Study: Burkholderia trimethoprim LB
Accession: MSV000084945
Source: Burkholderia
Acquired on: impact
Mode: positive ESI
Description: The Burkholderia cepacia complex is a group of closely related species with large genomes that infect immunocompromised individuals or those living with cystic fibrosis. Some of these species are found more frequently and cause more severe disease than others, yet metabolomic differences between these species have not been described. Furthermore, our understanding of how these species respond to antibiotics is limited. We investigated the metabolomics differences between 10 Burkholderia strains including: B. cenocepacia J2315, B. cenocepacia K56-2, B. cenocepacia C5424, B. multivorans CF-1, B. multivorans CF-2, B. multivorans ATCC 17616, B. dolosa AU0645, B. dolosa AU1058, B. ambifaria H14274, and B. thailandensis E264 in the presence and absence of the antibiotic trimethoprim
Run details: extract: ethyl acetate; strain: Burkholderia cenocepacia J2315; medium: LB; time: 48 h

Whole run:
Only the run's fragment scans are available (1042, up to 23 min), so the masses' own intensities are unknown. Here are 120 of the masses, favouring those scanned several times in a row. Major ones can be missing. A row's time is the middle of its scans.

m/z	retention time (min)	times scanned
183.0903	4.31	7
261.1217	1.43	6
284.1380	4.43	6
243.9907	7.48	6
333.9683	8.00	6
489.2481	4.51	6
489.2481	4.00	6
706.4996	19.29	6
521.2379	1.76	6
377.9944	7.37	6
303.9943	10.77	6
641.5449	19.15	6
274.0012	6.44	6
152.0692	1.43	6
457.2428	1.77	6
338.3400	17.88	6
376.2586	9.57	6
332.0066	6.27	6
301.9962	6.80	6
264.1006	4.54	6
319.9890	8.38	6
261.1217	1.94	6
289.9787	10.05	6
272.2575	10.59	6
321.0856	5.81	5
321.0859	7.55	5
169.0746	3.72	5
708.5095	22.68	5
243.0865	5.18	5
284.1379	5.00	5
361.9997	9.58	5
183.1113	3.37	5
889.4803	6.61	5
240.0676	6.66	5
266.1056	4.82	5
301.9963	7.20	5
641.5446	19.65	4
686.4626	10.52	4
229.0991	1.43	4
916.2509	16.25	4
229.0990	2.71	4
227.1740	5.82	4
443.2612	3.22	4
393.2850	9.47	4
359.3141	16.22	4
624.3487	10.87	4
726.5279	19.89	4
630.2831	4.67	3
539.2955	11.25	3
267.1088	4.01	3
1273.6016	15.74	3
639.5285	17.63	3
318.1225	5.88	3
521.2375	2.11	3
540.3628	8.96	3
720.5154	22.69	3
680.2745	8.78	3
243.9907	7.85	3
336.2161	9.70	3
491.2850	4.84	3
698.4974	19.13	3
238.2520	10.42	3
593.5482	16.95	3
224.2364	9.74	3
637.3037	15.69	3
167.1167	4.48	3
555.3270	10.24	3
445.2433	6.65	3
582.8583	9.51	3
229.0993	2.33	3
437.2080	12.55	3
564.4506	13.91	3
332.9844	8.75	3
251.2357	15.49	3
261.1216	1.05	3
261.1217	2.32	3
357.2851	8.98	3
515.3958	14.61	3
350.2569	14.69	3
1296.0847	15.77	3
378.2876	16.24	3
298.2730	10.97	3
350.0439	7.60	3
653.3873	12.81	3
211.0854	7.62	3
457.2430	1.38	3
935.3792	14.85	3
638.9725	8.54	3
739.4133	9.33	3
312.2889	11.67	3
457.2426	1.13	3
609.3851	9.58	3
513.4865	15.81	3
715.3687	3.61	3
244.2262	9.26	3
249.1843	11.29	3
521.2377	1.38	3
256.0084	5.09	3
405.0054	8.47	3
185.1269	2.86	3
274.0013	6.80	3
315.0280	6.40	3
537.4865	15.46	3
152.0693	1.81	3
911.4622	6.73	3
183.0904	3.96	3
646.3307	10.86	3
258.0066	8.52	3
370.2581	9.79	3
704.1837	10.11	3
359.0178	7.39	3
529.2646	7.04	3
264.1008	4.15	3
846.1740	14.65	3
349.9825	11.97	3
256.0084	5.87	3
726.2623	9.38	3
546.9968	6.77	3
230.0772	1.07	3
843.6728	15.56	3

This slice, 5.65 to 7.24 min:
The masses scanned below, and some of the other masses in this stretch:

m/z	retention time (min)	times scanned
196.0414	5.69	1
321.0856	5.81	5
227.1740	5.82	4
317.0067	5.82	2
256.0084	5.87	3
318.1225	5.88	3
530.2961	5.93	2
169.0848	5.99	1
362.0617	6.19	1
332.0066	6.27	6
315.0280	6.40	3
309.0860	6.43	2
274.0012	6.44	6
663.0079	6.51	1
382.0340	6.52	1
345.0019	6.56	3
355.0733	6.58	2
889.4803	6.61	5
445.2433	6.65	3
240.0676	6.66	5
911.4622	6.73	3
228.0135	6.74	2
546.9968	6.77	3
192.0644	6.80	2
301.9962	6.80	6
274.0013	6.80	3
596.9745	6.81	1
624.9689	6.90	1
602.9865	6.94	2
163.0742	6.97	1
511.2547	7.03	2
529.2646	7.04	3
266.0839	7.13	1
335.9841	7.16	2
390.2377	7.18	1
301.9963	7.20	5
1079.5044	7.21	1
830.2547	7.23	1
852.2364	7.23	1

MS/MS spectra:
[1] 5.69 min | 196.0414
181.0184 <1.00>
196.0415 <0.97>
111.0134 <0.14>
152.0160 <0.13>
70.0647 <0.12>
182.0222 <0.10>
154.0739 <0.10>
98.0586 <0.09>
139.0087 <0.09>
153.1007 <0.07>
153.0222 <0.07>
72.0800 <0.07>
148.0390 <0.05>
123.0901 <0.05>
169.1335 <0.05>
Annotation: Likely formula C9H9NO2S ([M+H]+, ion C9H10NO2S+). (p = 0.71).
Fragment ions:
- 196.0415 precursor
- 152.0160 C7H6NOS+ (C2H4O lost)
- 148.0390 C8H6NO2+ (CH4S lost)
- 98.0586 C5H8NO+ (C4H2OS lost)

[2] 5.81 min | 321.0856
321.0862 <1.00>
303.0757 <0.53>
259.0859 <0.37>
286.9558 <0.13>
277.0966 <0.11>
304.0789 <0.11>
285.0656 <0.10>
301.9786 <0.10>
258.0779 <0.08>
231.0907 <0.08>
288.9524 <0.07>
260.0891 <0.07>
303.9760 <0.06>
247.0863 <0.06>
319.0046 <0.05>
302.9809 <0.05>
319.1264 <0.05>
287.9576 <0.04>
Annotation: Neutral losses: H2O to 303.0757, 2 H2O to 285.0656, CO2 to 277.0966, C2H2O3 to 247.0863. Ranked ion formulas (unconfirmed): C18H13N2O4+, score 0.71. The first would be C18H12N2O4 as [M+H]+. Assuming C18H13N2O4+: assigned ions: 303.0757 C18H11N2O3+, 277.0966 C17H13N2O2+, 259.0859 C17H11N2O+, 247.0863 C16H11N2O+, 231.0907 C16H11N2+.

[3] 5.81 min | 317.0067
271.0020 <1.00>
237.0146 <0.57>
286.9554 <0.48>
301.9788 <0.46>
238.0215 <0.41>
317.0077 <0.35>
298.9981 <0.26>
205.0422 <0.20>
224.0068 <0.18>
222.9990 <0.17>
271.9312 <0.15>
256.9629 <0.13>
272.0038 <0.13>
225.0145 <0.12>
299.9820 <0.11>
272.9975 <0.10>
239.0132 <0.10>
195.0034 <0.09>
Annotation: Neutral losses: NH3 to 299.9820, H2O to 298.9981, CH2O2 to 271.0020.

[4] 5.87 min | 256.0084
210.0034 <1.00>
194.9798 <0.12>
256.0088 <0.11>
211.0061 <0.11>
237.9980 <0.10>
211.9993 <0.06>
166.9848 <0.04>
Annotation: Likely formula C10H9NO3S2 ([M+H]+, ion C10H10NO3S2+). (p = 0.99).
Fragment ions:
- 256.0088 precursor
- 237.9980 C10H8NO2S2+ (H2O lost)
- 210.0034 C9H8NOS2+ (CH2O2 lost)
Possible structures for C10H9NO3S2 [M+H]+ (probability):
- 2-[(6-methoxy-1,3-benzothiazol-2-yl)sulfanyl]acetic acid, COc1ccc2nc(SCC(=O)O)sc2c1 (46%)
- 2-[(5-methoxy-1,3-benzothiazol-2-yl)sulfanyl]acetic acid, COc1ccc2sc(SCC(=O)O)nc2c1 (10%)
- something else (44%)

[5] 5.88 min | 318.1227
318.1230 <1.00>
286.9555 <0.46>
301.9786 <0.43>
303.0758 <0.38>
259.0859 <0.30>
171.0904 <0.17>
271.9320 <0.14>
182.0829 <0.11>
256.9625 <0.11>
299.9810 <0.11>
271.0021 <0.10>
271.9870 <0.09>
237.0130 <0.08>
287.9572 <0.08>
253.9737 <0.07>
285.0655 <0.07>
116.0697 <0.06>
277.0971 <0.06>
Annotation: Reads as metal adduct ion. (p = 0.56)

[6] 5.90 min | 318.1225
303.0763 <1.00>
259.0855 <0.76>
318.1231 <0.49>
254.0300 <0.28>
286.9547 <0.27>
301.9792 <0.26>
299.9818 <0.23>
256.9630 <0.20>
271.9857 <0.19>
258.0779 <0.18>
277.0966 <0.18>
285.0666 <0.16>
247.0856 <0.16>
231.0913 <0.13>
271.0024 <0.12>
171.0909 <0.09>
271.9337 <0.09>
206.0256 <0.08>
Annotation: Reads as metal adduct ion. (p = 0.56)

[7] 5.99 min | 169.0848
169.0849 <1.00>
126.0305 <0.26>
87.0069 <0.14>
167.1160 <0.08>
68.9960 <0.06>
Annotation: Likely formula C9H12O3 ([M+H]+, ion C9H13O3+). (p = 0.83).
Fragment ions:
- 169.0849 precursor
- 87.0069 C3H3O3+ (C6H10 lost)
- 68.9960 C3HO2+

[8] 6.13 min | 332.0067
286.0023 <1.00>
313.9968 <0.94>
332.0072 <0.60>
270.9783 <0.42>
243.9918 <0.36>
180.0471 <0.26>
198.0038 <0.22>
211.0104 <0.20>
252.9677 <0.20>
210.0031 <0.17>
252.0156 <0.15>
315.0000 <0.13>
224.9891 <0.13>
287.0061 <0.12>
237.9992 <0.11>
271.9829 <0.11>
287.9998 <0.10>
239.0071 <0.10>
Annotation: Neutral losses: H2O to 313.9968, CH2O2 to 286.0023. Ranked ion formulas (unconfirmed): C11H10NO9S+, score 0.12.

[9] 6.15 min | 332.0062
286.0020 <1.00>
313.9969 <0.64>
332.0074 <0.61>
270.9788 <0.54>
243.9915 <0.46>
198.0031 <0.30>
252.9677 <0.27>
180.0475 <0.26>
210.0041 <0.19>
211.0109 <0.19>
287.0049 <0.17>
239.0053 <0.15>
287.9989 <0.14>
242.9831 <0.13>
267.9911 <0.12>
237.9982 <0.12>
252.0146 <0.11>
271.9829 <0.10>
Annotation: Neutral losses: H2O to 313.9969, CH2O2 to 286.0020, CH2O2 + H2O to 267.9911.

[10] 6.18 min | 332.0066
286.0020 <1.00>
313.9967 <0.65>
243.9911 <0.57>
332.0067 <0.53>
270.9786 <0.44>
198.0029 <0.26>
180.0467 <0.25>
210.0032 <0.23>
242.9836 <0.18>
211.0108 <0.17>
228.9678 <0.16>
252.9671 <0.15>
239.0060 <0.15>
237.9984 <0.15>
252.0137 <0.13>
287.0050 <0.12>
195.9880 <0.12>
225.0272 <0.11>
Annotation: Neutral losses: H2O to 313.9967, CH2O2 to 286.0020. Ranked ion formulas (unconfirmed): C11H10NO9S+, score 0.10.

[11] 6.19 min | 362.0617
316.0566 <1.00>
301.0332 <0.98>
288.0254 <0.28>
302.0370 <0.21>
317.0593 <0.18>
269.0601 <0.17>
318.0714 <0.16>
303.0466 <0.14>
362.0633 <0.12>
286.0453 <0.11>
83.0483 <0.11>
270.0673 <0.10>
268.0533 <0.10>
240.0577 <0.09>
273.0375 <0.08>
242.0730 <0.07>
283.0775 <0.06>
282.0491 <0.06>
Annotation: Best ion formula, uncertain: C16H16N3O3S2+. (p = 0.52).
Fragment ions:
- 362.0633 precursor
- 318.0714 C15H16N3OS2+ (CO2 lost)
- 316.0566 C15H14N3OS2+ (CH2O2 lost)
- 288.0254 C13H10N3OS2+ (C3H6O2 lost)
- 286.0453 C14H12N3S2+ (C2H4O3 lost)
- 273.0375 C15H13OS2+ (CH3N3O2 lost)
- 270.0673 C14H12N3OS+ (C2H4O2S lost)
- 242.0730 C13H12N3S+
- 240.0577 C13H10N3S+
- 83.0483 C5H7O+

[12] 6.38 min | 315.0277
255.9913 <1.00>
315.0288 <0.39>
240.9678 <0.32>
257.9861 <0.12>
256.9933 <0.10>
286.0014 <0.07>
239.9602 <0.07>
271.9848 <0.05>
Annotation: Best ion formula, uncertain: C12H15N2O2S3+. Another ion of the same compound would help confirm this. (p = 0.78).
Fragment ions:
- 315.0288 precursor
- 286.0014 C11H12NO2S3+ (CH3N lost)
- 271.9848 C10H10NO2S3+ (C2H5N lost)
- 255.9913 C10H10NOS3+ (C2H5NO lost)
- 239.9602 C9H6NOS3+ (C3H9NO lost)

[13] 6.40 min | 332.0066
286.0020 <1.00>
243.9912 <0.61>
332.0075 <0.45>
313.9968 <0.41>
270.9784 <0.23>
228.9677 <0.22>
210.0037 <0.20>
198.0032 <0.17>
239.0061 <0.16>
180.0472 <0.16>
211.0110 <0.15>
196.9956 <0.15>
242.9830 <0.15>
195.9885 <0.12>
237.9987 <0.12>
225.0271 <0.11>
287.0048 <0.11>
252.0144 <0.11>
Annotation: Neutral losses: H2O to 313.9968, CH2O2 to 286.0020. Ranked ion formulas (unconfirmed): C11H10NO9S+, score 0.12.

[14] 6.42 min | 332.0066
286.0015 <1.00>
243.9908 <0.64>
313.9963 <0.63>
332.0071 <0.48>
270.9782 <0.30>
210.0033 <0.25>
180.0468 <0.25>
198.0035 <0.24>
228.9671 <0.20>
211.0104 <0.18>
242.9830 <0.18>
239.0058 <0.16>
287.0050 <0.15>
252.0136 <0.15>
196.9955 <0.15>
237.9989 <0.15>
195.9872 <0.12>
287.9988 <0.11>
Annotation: Neutral losses: H2O to 313.9963, CH2O2 to 286.0015. Ranked ion formulas (unconfirmed): C11H10NO9S+, score 0.10.

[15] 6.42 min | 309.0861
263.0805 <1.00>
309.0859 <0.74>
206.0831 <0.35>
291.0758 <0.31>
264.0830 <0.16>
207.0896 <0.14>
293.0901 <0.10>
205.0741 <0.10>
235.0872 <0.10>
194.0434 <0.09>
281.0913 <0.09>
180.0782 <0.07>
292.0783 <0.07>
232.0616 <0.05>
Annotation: Likely Flazin, O=C(O)c1cc2c([nH]c3ccccc32)c(-c2ccc(CO)o2)n1 (C17H12N2O4, [M+H]+). (p = 0.80). Class: Harmala alkaloids.
Fragment ions:
- 309.0859 precursor
- 291.0758 C17H11N2O3+ (H2O lost)
- 281.0913 C16H13N2O3+ (CO lost)
- 263.0805 C16H11N2O2+ (CH2O2 lost)
- 235.0872 C15H11N2O+ (C2H2O3 lost)
- 207.0896 C14H11N2+
- 205.0741 C14H9N2+
- 194.0434 C9H8NO4+
- 180.0782 C13H10N+
Possible structures for C17H12N2O4 [M+H]+ (probability):
- Flazin, O=C(O)c1cc2c([nH]c3ccccc32)c(-c2ccc(CO)o2)n1 (80%)
- something else (20%)

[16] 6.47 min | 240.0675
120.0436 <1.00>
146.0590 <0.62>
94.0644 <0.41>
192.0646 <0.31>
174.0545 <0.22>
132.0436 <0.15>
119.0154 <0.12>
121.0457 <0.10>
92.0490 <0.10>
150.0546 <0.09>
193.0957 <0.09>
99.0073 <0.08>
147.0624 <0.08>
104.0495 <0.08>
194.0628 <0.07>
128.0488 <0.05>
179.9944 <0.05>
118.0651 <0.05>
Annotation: Tentatively Thiobutacin, CSC(CC(=O)c1ccccc1N)C(=O)O (C11H13NO3S, [M+H]+). (p = 0.69).
Fragment ions:
- 194.0628 C10H12NOS+ (CH2O2 lost)
- 192.0646 C10H10NO3+ (CH4S lost)
- 174.0545 C10H8NO2+
- 150.0546 C8H8NO2+ (C3H6OS lost)
- 146.0590 C9H8NO+ (C2H6O2S lost)
- 132.0436 C8H6NO+
- 128.0488 C9H6N+
- 120.0436 C7H6NO+
- 119.0154 C4H7O2S+
- 118.0651 C8H8N+
- 104.0495 C7H6N+
- 99.0073 C4H3O3+
- 94.0644 C6H8N+
- 92.0490 C6H6N+
Possible structures for C11H13NO3S [M+H]+ (probability):
- Thiobutacin, CSC(CC(=O)c1ccccc1N)C(=O)O (69%)
- 4-anilino-2-methylsulfanyl-4-oxobutanoic acid, CSC(CC(=O)Nc1ccccc1)C(=O)O (6%)
- something else (25%)

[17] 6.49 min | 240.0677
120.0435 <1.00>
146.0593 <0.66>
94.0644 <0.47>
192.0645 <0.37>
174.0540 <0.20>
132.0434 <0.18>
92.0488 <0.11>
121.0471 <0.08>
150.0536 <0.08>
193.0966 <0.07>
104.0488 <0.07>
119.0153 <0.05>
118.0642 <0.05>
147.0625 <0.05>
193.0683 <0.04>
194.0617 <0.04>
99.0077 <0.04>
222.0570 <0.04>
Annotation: Tentatively Thiobutacin, CSC(CC(=O)c1ccccc1N)C(=O)O (C11H13NO3S, [M+H]+). (p = 0.69).
Fragment ions:
- 194.0617 C10H12NOS+ (CH2O2 lost)
- 192.0645 C10H10NO3+ (CH4S lost)
- 174.0540 C10H8NO2+
- 150.0536 C8H8NO2+ (C3H6OS lost)
- 146.0593 C9H8NO+ (C2H6O2S lost)
- 132.0434 C8H6NO+
- 120.0435 C7H6NO+
- 119.0153 C4H7O2S+
- 118.0642 C8H8N+
- 104.0488 C7H6N+
- 99.0077 C4H3O3+
- 94.0644 C6H8N+
- 92.0488 C6H6N+
Possible structures for C11H13NO3S [M+H]+ (probability):
- Thiobutacin, CSC(CC(=O)c1ccccc1N)C(=O)O (69%)
- 4-anilino-2-methylsulfanyl-4-oxobutanoic acid, CSC(CC(=O)Nc1ccccc1)C(=O)O (6%)
- something else (25%)

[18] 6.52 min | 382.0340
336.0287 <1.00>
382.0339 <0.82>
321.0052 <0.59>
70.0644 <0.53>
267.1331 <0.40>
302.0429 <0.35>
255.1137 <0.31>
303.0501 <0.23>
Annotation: Neutral losses: CH2O2 to 336.0287. Low-mass fragments fit 70.0644 C4H8N+. Possible markers: 70.0644 (proline immonium).

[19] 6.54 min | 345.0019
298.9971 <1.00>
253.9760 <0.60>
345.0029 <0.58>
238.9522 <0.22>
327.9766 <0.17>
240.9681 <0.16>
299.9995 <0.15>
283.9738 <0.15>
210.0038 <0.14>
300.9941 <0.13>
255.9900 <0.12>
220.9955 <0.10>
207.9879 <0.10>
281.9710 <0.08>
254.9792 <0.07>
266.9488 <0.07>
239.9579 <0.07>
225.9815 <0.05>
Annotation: Neutral losses: NH3 to 327.9766, CH2O2 to 298.9971.

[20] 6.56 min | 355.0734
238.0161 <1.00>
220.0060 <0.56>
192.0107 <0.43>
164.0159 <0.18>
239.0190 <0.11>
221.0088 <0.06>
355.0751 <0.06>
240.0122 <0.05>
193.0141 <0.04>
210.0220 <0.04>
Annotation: Ranked ion formulas (unconfirmed): C18H15N2O4S+, score 0.43; C12H16N2NaO9+, score 0.08.

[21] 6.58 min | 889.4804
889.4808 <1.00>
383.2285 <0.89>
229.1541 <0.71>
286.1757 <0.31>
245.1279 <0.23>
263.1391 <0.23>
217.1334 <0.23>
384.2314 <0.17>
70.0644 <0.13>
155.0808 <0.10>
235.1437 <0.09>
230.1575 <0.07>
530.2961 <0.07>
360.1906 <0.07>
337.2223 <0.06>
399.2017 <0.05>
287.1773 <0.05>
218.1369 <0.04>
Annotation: [M+H]+ of C46H64N8O10; a weak lead is CCC(C)C(NC(=O)C1CCCN1C(=O)CNC(=O)C1CCCN1C(=O)C(Cc1ccccc1)NC(=O)C1CCCN1C(=O)C(Cc1ccc(O)cc1)NC(=O)C(N)C(C)C)C(=O)O or something close to it. (p = 0.51).
Fragment ions:
- 889.4808 precursor
- 235.1437 C13H19N2O2+
- 229.1541 C11H21N2O3+
- 217.1334 C13H17N2O+
- 155.0808 C7H11N2O2+
- 70.0644 C4H8N+
Possible structures for C46H64N8O10 [M+H]+ (probability):
- CCC(C)C(NC(=O)C1CCCN1C(=O)CNC(=O)C1CCCN1C(=O)C(Cc1ccccc1)NC(=O)C1CCCN1C(=O)C(Cc1ccc(O)cc1)NC(=O)C(N)C(C)C)C(=O)O (20%)
- CCC(C)C(NC(=O)C1CCCN1C(=O)CNC(=O)C1CCCN1C(=O)C(Cc1ccccc1)NC(=O)C1CCCN1C(=O)C(NC(=O)C(N)Cc1ccc(O)cc1)C(C)C)C(=O)O (in silico) (3%)
- something else (77%)

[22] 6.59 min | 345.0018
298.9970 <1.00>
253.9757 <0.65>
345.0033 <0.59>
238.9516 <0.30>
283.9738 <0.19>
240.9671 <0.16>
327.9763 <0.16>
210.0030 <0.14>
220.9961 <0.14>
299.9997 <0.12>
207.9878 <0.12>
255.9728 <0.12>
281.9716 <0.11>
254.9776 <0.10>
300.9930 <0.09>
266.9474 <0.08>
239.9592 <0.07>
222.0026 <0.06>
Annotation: Neutral losses: NH3 to 327.9763, CH2O2 to 298.9970. Ranked ion formulas (unconfirmed): C10H13BrF3N2O3+, score 0.30.

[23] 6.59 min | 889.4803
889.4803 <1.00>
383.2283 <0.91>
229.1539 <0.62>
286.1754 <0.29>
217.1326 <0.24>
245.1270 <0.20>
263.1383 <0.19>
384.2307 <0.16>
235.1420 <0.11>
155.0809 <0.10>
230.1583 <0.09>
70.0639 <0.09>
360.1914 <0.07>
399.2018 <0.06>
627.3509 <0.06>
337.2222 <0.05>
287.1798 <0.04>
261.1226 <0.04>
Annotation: [M+H]+ of C46H64N8O10; a weak lead is CCC(C)C(NC(=O)C1CCCN1C(=O)CNC(=O)C1CCCN1C(=O)C(Cc1ccccc1)NC(=O)C1CCCN1C(=O)C(Cc1ccc(O)cc1)NC(=O)C(N)C(C)C)C(=O)O or something close to it. (p = 0.51). Class: Carboxylic acids and derivatives.
Fragment ions:
- 889.4803 precursor
- 263.1383 C14H19N2O3+
- 245.1270 C14H17N2O2+
- 229.1539 C11H21N2O3+
- 217.1326 C13H17N2O+
- 155.0809 C7H11N2O2+
- 70.0639 C4H8N+
Possible structures for C46H64N8O10 [M+H]+ (probability):
- CCC(C)C(NC(=O)C1CCCN1C(=O)CNC(=O)C1CCCN1C(=O)C(Cc1ccccc1)NC(=O)C1CCCN1C(=O)C(Cc1ccc(O)cc1)NC(=O)C(N)C(C)C)C(=O)O (20%)
- CCC(C)C(NC(=O)C1CCCN1C(=O)CNC(=O)C1CCCN1C(=O)C(Cc1ccccc1)NC(=O)C1CCCN1C(=O)C(NC(=O)C(N)Cc1ccc(O)cc1)C(C)C)C(=O)O (in silico) (3%)
- something else (77%)

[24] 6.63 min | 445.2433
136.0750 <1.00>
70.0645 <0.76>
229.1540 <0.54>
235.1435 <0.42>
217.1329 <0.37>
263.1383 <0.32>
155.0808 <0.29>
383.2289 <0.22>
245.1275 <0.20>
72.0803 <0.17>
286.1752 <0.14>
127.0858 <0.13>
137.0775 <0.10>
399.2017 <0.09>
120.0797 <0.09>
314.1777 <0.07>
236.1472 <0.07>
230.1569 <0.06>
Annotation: Low-mass fragments fit 72.0803 C4H10N+, 70.0645 C4H8N+. Possible markers: 70.0645 (proline immonium). Ranked ion formulas (unconfirmed): C23H33N4O5+, score 0.08.

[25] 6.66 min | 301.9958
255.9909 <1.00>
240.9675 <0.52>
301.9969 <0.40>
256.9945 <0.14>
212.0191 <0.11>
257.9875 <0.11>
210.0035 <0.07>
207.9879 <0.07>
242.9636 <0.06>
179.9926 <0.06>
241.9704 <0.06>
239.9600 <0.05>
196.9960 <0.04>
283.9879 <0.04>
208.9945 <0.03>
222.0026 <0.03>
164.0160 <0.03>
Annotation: Reads as metal adduct ion. (p = 0.57)

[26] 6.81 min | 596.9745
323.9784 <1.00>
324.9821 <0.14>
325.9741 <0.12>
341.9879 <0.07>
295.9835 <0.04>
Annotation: Reads as inorganic or metal-containing ion. (p = 0.80)

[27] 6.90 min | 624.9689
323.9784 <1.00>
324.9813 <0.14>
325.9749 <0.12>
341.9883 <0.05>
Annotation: Reads as inorganic or metal-containing ion. (p = 0.80)

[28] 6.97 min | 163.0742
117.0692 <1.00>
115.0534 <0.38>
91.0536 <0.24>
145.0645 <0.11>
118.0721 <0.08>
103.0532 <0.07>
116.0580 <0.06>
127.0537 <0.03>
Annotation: Likely formula C10H10O2 ([M+H]+, ion C10H11O2+). (p = 0.96).
Fragment ions:
- 145.0645 C10H9O+ (H2O lost)
- 117.0692 C9H9+ (CH2O2 lost)
- 115.0534 C9H7+ (CH4O2 lost)
- 103.0532 C8H7+ (C2H4O2 lost)
- 91.0536 C7H7+ (C3H4O2 lost)

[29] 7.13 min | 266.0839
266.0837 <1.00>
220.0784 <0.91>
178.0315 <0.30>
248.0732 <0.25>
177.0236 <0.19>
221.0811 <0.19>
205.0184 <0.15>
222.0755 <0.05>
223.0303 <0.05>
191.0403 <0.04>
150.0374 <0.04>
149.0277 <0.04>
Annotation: Likely formula C13H15NO3S ([M+H]+, ion C13H16NO3S+). (p = 0.74).
Fragment ions:
- 266.0837 precursor
- 248.0732 C13H14NO2S+ (H2O lost)
- 220.0784 C12H14NOS+ (CH2O2 lost)
- 178.0315 C9H8NOS+ (C4H8O2 lost)
- 150.0374 C8H8NS+
Possible structures for C13H15NO3S [M+H]+ (probability):
- 3-Methyl-2-(3-oxo-1,2-benzothiazol-2(3H)-yl)pentanoic acid, CCC(C)C(C(=O)O)n1sc2ccccc2c1=O (13%)
- something else (87%)

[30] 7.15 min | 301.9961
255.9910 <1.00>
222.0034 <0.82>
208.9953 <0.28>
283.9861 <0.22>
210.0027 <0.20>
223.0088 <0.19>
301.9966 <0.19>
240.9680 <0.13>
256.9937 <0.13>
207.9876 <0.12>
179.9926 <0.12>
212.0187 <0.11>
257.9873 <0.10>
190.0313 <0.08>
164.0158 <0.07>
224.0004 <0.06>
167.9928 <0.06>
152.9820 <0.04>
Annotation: Likely formula C11H11NO3S3 ([M+H]+, ion C11H12NO3S3+). (p = 0.98).
Fragment ions:
- 301.9966 precursor
- 283.9861 C11H10NO2S3+ (H2O lost)
- 255.9910 C10H10NOS3+ (CH2O2 lost)
- 222.0034 C10H8NOS2+ (CH4O2S lost)
- 212.0187 C9H10NOS2+ (C2H2O2S lost)
- 210.0027 C9H8NOS2+ (C2H4O2S lost)
- 207.9876 C9H6NOS2+ (C2H6O2S lost)
- 190.0313 C10H8NOS+
- 179.9926 C8H6NS2+
- 167.9928 C7H6NS2+
- 164.0158 C8H6NOS+

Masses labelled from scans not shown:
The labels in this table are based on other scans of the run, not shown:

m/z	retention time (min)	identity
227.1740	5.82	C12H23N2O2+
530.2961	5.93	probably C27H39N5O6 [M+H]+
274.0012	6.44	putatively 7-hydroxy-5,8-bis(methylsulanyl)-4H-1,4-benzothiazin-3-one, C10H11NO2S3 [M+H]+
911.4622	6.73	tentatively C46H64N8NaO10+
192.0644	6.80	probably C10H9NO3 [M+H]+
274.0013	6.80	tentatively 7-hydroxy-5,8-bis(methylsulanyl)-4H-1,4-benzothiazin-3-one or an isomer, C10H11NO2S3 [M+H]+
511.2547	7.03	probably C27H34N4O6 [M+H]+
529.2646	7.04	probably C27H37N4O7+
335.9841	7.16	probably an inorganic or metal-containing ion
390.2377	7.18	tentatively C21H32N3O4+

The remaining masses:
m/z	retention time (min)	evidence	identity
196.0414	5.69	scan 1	probably C9H9NO2S [M+H]+
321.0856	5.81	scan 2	unknown
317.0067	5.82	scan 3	unknown
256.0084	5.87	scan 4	probably C10H9NO3S2 [M+H]+
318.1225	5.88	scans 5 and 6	probably a metal adduct ion
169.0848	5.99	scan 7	probably C9H12O3 [M+H]+
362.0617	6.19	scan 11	tentatively C16H16N3O3S2+
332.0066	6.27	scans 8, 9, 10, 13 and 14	unknown
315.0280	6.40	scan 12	tentatively C12H15N2O2S3+
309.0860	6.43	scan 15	likely Flazin, C17H12N2O4 [M+H]+
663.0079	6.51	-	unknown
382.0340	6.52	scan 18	unknown
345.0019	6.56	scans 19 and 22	unknown
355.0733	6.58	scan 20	unknown
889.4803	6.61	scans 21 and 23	tentatively CCC(C)C(NC(=O)C1CCCN1C(=O)CNC(=O)C1CCCN1C(=O)C(Cc1ccccc1)NC(=O)C1CCCN1C(=O)C(Cc1ccc(O)cc1)NC(=O)C(N)C(C)C)C(=O)O or an isomer, C46H64N8O10 [M+H]+
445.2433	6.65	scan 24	unknown
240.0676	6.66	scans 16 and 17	tentatively Thiobutacin, C11H13NO3S [M+H]+
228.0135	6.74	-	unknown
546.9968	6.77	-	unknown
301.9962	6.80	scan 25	probably a metal adduct ion
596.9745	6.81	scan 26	probably an inorganic or metal-containing ion
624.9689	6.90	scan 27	probably an inorganic or metal-containing ion
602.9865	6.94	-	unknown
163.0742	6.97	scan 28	probably C10H10O2 [M+H]+
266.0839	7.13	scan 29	probably C13H15NO3S [M+H]+
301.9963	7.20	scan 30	probably C11H11NO3S3 [M+H]+
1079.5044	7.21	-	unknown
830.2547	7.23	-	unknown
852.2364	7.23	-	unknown